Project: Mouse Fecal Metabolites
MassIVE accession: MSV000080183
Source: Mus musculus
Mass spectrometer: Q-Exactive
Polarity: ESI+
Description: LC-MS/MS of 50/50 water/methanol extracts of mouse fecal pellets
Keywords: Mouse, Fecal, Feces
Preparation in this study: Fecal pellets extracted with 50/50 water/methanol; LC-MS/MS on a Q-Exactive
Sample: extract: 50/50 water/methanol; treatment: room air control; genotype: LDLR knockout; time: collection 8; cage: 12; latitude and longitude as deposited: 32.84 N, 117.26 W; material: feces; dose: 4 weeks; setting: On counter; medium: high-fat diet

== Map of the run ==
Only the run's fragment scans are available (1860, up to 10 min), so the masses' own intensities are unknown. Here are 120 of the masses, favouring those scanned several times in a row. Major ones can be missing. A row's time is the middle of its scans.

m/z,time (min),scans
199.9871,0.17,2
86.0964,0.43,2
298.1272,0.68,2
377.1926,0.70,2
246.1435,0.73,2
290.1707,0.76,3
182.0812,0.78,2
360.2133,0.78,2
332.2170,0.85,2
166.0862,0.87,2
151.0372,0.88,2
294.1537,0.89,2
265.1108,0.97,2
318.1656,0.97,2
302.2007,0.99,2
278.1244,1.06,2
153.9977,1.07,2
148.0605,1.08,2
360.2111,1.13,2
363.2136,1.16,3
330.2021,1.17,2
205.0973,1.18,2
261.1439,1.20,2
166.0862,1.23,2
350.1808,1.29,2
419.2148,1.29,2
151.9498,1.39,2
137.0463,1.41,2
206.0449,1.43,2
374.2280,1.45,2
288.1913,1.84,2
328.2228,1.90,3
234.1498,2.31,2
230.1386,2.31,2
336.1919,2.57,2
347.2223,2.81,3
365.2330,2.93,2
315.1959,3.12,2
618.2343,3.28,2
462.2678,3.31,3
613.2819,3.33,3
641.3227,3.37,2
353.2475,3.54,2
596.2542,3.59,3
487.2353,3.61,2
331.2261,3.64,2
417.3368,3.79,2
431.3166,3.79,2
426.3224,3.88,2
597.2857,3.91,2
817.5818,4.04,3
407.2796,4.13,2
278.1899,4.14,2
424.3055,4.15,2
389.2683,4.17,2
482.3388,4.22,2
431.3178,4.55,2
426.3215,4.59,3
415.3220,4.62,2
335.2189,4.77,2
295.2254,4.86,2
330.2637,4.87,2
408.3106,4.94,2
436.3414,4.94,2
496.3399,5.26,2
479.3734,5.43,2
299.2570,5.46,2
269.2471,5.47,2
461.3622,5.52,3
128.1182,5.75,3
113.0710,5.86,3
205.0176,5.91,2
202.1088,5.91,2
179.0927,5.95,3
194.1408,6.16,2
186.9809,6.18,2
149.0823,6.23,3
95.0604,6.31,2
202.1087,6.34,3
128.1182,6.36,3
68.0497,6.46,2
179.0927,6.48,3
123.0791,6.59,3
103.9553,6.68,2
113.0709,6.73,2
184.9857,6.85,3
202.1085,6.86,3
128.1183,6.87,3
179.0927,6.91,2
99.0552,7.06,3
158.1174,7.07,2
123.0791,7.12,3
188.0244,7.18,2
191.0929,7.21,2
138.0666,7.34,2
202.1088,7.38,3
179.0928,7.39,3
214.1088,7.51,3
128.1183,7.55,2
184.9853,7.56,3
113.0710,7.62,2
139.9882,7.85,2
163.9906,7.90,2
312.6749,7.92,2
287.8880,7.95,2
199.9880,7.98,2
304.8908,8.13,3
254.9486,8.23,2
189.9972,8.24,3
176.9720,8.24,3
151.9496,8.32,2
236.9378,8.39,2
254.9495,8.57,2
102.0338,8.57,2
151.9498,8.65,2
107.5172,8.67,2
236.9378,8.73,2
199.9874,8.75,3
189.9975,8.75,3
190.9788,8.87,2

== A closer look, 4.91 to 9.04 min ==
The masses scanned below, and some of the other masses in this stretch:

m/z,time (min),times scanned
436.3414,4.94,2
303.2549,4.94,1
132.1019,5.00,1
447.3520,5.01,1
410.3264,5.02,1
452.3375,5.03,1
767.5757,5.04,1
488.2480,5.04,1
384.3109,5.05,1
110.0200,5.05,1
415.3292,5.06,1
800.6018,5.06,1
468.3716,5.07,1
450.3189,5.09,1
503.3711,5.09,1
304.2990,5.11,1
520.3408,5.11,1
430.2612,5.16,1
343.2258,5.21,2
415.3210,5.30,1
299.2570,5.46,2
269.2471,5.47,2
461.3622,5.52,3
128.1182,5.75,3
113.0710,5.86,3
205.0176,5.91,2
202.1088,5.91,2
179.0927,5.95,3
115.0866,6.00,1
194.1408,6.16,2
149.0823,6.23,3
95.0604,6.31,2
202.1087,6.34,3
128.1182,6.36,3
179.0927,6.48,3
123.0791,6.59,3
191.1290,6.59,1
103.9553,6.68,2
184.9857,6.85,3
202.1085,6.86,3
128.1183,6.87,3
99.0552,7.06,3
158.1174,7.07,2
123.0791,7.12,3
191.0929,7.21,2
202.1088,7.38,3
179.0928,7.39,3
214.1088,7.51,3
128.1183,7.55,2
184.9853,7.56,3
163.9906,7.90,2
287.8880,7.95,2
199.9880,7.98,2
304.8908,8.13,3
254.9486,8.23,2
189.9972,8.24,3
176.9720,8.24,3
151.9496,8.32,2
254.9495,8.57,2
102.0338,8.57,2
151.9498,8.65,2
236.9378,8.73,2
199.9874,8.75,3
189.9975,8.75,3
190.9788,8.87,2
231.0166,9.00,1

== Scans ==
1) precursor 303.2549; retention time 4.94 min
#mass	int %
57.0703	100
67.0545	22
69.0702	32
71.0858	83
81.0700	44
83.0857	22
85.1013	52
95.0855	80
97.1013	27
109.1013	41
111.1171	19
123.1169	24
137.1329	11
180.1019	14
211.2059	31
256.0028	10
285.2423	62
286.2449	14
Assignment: MG 14:0, C17H34O4, [M+H]+ (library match). The spectrum gives chain length, not branching or attachment site.

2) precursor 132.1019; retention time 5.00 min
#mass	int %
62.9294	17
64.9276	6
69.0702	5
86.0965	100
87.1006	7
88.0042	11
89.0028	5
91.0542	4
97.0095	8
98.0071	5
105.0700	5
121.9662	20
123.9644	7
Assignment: Assigned product ions: 86.0965 C5H12N+, 69.0702 C5H9+. Likely formula C6H13NO2 ([M+H]+, ion C6H14NO2+). (p = 0.97).
Possible structures for C6H13NO2 [M+H]+ (probability): Leucine, CC(C)CC(N)C(=O)O (39%) | Isoleucine, CCC(C)C(N)C(=O)O (13%) | not listed (48%)

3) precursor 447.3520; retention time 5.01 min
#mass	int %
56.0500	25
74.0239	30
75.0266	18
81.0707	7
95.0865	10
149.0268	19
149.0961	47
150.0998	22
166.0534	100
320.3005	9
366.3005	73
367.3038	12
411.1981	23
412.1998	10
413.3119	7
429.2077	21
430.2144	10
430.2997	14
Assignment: Low-mass fragments fit 95.0865 C7H11+, 81.0707 C6H9+, 74.0239 C2H4NO2+, 56.0500 C3H6N+.

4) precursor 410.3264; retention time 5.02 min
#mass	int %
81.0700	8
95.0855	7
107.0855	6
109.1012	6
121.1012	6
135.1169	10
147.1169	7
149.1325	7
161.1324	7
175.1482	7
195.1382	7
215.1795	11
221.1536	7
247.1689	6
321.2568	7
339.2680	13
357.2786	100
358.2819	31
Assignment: Assigned ions: 357.2786 C24H37O2+, 339.2680 C24H35O+. [M+NH4]+, C24H40O4, C12CC(O)C3(C)C(C(C)CCC(=O)O)CCC3C1CCC1CC(O)CCC12C, Deoxycholic acid [level 2] The isomer ChenoDeoxyCholic acid (CC(CCC(=O)O)C1CCC2C3C(O)CC4CC(O)CCC4(C)C3CCC12C) fits about as well.

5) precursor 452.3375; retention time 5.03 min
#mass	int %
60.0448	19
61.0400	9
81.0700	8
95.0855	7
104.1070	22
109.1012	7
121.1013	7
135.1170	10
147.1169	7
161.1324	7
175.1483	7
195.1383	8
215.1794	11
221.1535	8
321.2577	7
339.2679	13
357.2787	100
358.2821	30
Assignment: Fragments: 357.2787 C24H37O2+, 339.2679 C24H35O+, 215.1794 C16H23+. Ion formula C26H46NO5+; adduct and structure open. (p = 0.99)

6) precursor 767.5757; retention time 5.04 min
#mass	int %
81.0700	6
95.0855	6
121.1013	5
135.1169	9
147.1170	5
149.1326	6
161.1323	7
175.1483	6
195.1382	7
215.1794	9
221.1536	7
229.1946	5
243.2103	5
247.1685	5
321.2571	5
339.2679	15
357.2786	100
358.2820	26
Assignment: Ion formula C48H79O7+; adduct and structure open. This ion alone may not settle the call. (p = 0.96)

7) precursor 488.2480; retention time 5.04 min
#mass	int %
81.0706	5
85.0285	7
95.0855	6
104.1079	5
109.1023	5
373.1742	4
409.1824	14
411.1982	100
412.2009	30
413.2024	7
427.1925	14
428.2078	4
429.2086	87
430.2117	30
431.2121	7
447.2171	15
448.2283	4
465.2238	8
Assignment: Best ion formula, uncertain: C23H38NO10+. The call may need more than this one scan.

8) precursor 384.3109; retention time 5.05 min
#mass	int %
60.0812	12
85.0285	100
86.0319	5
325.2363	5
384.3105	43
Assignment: Fragment formulas: 85.0285 C4H5O2+, 60.0812 C3H10N+. Fragments are those of a acylcarnitine. Mass fits CAR 15:1, C22H41NO4, as [M+H]+.

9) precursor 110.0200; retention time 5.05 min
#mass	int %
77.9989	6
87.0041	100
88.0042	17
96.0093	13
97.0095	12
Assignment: Reads as inorganic or metal-containing ion. A better scan would help confirm this. (p = 0.89)

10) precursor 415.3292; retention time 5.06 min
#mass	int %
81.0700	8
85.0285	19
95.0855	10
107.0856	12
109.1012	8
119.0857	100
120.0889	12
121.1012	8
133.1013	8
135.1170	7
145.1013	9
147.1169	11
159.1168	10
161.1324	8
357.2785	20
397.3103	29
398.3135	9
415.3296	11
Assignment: Low-mass fragments fit 147.1169 C11H15+, 119.0857 C9H11+, 107.0856 C8H11+, 95.0855 C7H11+, 85.0285 C4H5O2+. Candidate ion formulas, none certain: C26H43N2O2+, score 0.09.

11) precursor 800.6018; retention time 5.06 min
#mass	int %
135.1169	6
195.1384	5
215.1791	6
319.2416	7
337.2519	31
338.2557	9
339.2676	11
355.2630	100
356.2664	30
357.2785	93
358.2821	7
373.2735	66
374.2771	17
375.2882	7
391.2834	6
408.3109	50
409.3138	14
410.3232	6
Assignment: Best ion formula, uncertain: C48H82NO8+. This ion alone may not settle the call. (p = 0.77)

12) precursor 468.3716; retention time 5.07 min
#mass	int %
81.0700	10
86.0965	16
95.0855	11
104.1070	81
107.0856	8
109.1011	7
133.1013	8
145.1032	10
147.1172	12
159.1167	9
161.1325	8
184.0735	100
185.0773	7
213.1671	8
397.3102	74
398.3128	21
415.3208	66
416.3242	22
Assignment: Low-mass fragments fit 147.1172 C11H15+, 104.1070 C5H14NO+, 95.0855 C7H11+, 86.0965 C5H12N+, 81.0700 C6H9+. Possible markers: 104.1070 (choline).

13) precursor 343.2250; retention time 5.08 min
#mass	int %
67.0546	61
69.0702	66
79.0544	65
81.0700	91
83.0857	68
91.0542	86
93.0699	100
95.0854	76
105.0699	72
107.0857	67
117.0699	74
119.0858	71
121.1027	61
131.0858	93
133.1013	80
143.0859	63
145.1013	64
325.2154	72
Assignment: Fragments: 131.0858 C10H11+, 93.0699 C7H9+, 81.0700 C6H9+. Ion formula C22H31O3+; adduct and structure open. (p = 1.00)

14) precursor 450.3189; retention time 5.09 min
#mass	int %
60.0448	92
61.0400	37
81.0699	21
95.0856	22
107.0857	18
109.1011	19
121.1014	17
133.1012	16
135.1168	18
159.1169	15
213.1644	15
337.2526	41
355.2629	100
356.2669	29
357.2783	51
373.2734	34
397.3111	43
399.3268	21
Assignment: Assigned product ions: 373.2734 C24H37O3+, 357.2783 C24H37O2+, 355.2629 C24H35O2+, 337.2526 C24H33O+. Best ion formula, uncertain: C26H44NO5+. (p = 0.90) Likely class: Steroids and steroid derivatives.

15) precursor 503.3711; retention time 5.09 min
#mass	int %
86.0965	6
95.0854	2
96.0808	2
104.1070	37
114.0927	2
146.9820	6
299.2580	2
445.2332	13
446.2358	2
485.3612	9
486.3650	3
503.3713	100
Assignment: Precursor loses H2O to 485.3612. Low-mass fragments fit 104.1070 C5H14NO+, 96.0808 C6H10N+, 95.0854 C7H11+, 86.0965 C5H12N+. Possible markers: 104.1070 (choline).

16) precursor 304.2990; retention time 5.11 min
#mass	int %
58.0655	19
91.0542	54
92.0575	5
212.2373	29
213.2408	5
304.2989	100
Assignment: Fragment formulas: 212.2373 C14H30N+, 91.0542 C7H7+, 58.0655 C3H8N+. [M]+ of C21H38N: Benzododecinium, CCCCCCCCCCCC[N+](C)(C)Cc1ccccc1, or an isomer much like it. (p = 0.96)

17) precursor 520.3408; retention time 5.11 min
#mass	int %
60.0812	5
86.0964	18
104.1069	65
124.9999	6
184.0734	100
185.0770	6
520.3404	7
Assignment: Assigned product ions: 184.0734 C5H15NO4P+, 104.1069 C5H14NO+. [M+H]+ of LPC 18:2, C26H50NO7P (rule-based lipid annotation).

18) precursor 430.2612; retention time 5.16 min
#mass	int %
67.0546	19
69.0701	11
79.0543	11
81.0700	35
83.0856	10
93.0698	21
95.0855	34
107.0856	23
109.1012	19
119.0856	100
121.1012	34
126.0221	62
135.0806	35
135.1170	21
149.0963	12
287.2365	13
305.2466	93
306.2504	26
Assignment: Peaks explained: 305.2466 C20H33O2+, 119.0856 C9H11+. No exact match. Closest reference: FA 20:4 amide of taurine ([M+H]+ 412.2516), shifted by +18.0106 (+H2O). Ion formula C22H40NO5S+. The link is tentative.

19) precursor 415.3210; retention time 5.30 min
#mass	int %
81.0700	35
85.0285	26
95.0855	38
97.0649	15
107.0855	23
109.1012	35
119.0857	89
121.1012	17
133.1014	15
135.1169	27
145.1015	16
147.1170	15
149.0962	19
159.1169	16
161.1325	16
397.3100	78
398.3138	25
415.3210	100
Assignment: Fragment formulas: 397.3100 C27H41O2+, 119.0857 C9H11+, 95.0855 C7H11+, 81.0700 C6H9+. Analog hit: Methyl Deoxycholate | COC(=O)CCC(C)C1CCC2C3CCC4CC(O)CCC4(C)C3CC(O)C12C | [M+H-H2O]+ | delta +26.0157 | +C2H2. Ion formula C27H43O3+. Treat the relationship as a lead only.

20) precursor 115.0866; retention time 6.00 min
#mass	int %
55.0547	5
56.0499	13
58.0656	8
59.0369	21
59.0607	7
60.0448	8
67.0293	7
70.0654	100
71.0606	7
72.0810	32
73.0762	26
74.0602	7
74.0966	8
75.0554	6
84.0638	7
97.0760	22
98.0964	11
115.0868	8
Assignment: Fragment formulas: 72.0810 C4H10N+, 70.0654 C4H8N+. Likely formula C5H10N2O ([M+H]+, ion C5H11N2O+). (p = 0.90)

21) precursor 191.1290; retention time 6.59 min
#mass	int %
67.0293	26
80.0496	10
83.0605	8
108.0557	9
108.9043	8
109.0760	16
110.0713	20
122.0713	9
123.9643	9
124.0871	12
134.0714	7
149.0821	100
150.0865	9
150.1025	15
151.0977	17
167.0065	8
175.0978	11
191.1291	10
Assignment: Precursor loses C3H6 to 149.0821. Best ion formula, uncertain: C10H15N4+. The call may need more than this one scan. (p = 0.83)

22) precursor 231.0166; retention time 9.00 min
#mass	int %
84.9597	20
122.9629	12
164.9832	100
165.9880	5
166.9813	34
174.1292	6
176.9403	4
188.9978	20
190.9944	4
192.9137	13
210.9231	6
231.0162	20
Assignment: Reads as inorganic or metal-containing ion. (p = 0.80)

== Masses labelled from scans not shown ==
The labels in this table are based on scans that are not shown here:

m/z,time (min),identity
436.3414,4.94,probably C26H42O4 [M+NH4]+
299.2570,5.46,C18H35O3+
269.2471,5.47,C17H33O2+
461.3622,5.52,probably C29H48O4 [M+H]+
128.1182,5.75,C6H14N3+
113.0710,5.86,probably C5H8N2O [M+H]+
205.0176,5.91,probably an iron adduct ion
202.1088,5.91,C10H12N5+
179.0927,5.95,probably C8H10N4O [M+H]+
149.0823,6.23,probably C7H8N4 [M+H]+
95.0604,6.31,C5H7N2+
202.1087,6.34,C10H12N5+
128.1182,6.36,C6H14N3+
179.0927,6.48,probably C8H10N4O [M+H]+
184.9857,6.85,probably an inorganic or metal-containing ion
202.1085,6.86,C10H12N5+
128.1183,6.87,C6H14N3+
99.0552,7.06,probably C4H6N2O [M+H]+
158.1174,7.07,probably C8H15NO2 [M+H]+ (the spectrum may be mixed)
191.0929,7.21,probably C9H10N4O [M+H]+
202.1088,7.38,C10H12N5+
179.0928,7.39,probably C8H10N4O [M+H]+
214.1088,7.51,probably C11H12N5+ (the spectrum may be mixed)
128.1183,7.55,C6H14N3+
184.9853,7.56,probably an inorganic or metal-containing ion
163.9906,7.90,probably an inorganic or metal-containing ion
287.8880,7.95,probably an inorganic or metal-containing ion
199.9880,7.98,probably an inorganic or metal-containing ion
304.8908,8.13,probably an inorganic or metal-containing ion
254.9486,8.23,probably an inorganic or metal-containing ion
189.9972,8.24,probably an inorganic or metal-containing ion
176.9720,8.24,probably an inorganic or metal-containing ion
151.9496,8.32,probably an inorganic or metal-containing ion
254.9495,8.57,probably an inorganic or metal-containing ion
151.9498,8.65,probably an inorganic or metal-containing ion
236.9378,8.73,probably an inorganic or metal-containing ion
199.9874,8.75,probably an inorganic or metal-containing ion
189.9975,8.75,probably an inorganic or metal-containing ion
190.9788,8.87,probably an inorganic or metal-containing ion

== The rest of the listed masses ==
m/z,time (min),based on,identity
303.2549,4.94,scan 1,"putatively MG 14:0, C17H34O4 [M+H]+"
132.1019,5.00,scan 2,probably C6H13NO2 [M+H]+
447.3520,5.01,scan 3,unknown
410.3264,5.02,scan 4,"putatively Deoxycholic acid or an isomer, C24H40O4 [M+NH4]+"
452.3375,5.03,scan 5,C26H46NO5+
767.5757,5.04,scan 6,probably C48H79O7+
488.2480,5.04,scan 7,tentatively C23H38NO10+
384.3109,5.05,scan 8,"CAR 15:1, C22H41NO4 [M+H]+"
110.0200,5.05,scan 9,probably an inorganic or metal-containing ion
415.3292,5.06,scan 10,unknown
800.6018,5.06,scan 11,tentatively C48H82NO8+
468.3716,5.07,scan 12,unknown
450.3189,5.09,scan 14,tentatively C26H44NO5+
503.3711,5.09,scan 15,unknown
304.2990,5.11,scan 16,"Benzododecinium or an isomer, C21H38N [M]+, usually a lab contaminant"
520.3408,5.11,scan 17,"LPC 18:2, C26H50NO7P [M+H]+"
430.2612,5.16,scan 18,C22H40NO5S+
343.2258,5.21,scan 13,C22H31O3+
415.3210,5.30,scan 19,C27H43O3+
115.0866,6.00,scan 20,probably C5H10N2O [M+H]+
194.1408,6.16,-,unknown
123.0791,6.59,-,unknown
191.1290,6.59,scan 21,tentatively C10H15N4+
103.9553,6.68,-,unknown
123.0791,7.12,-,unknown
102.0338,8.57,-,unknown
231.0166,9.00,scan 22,probably an inorganic or metal-containing ion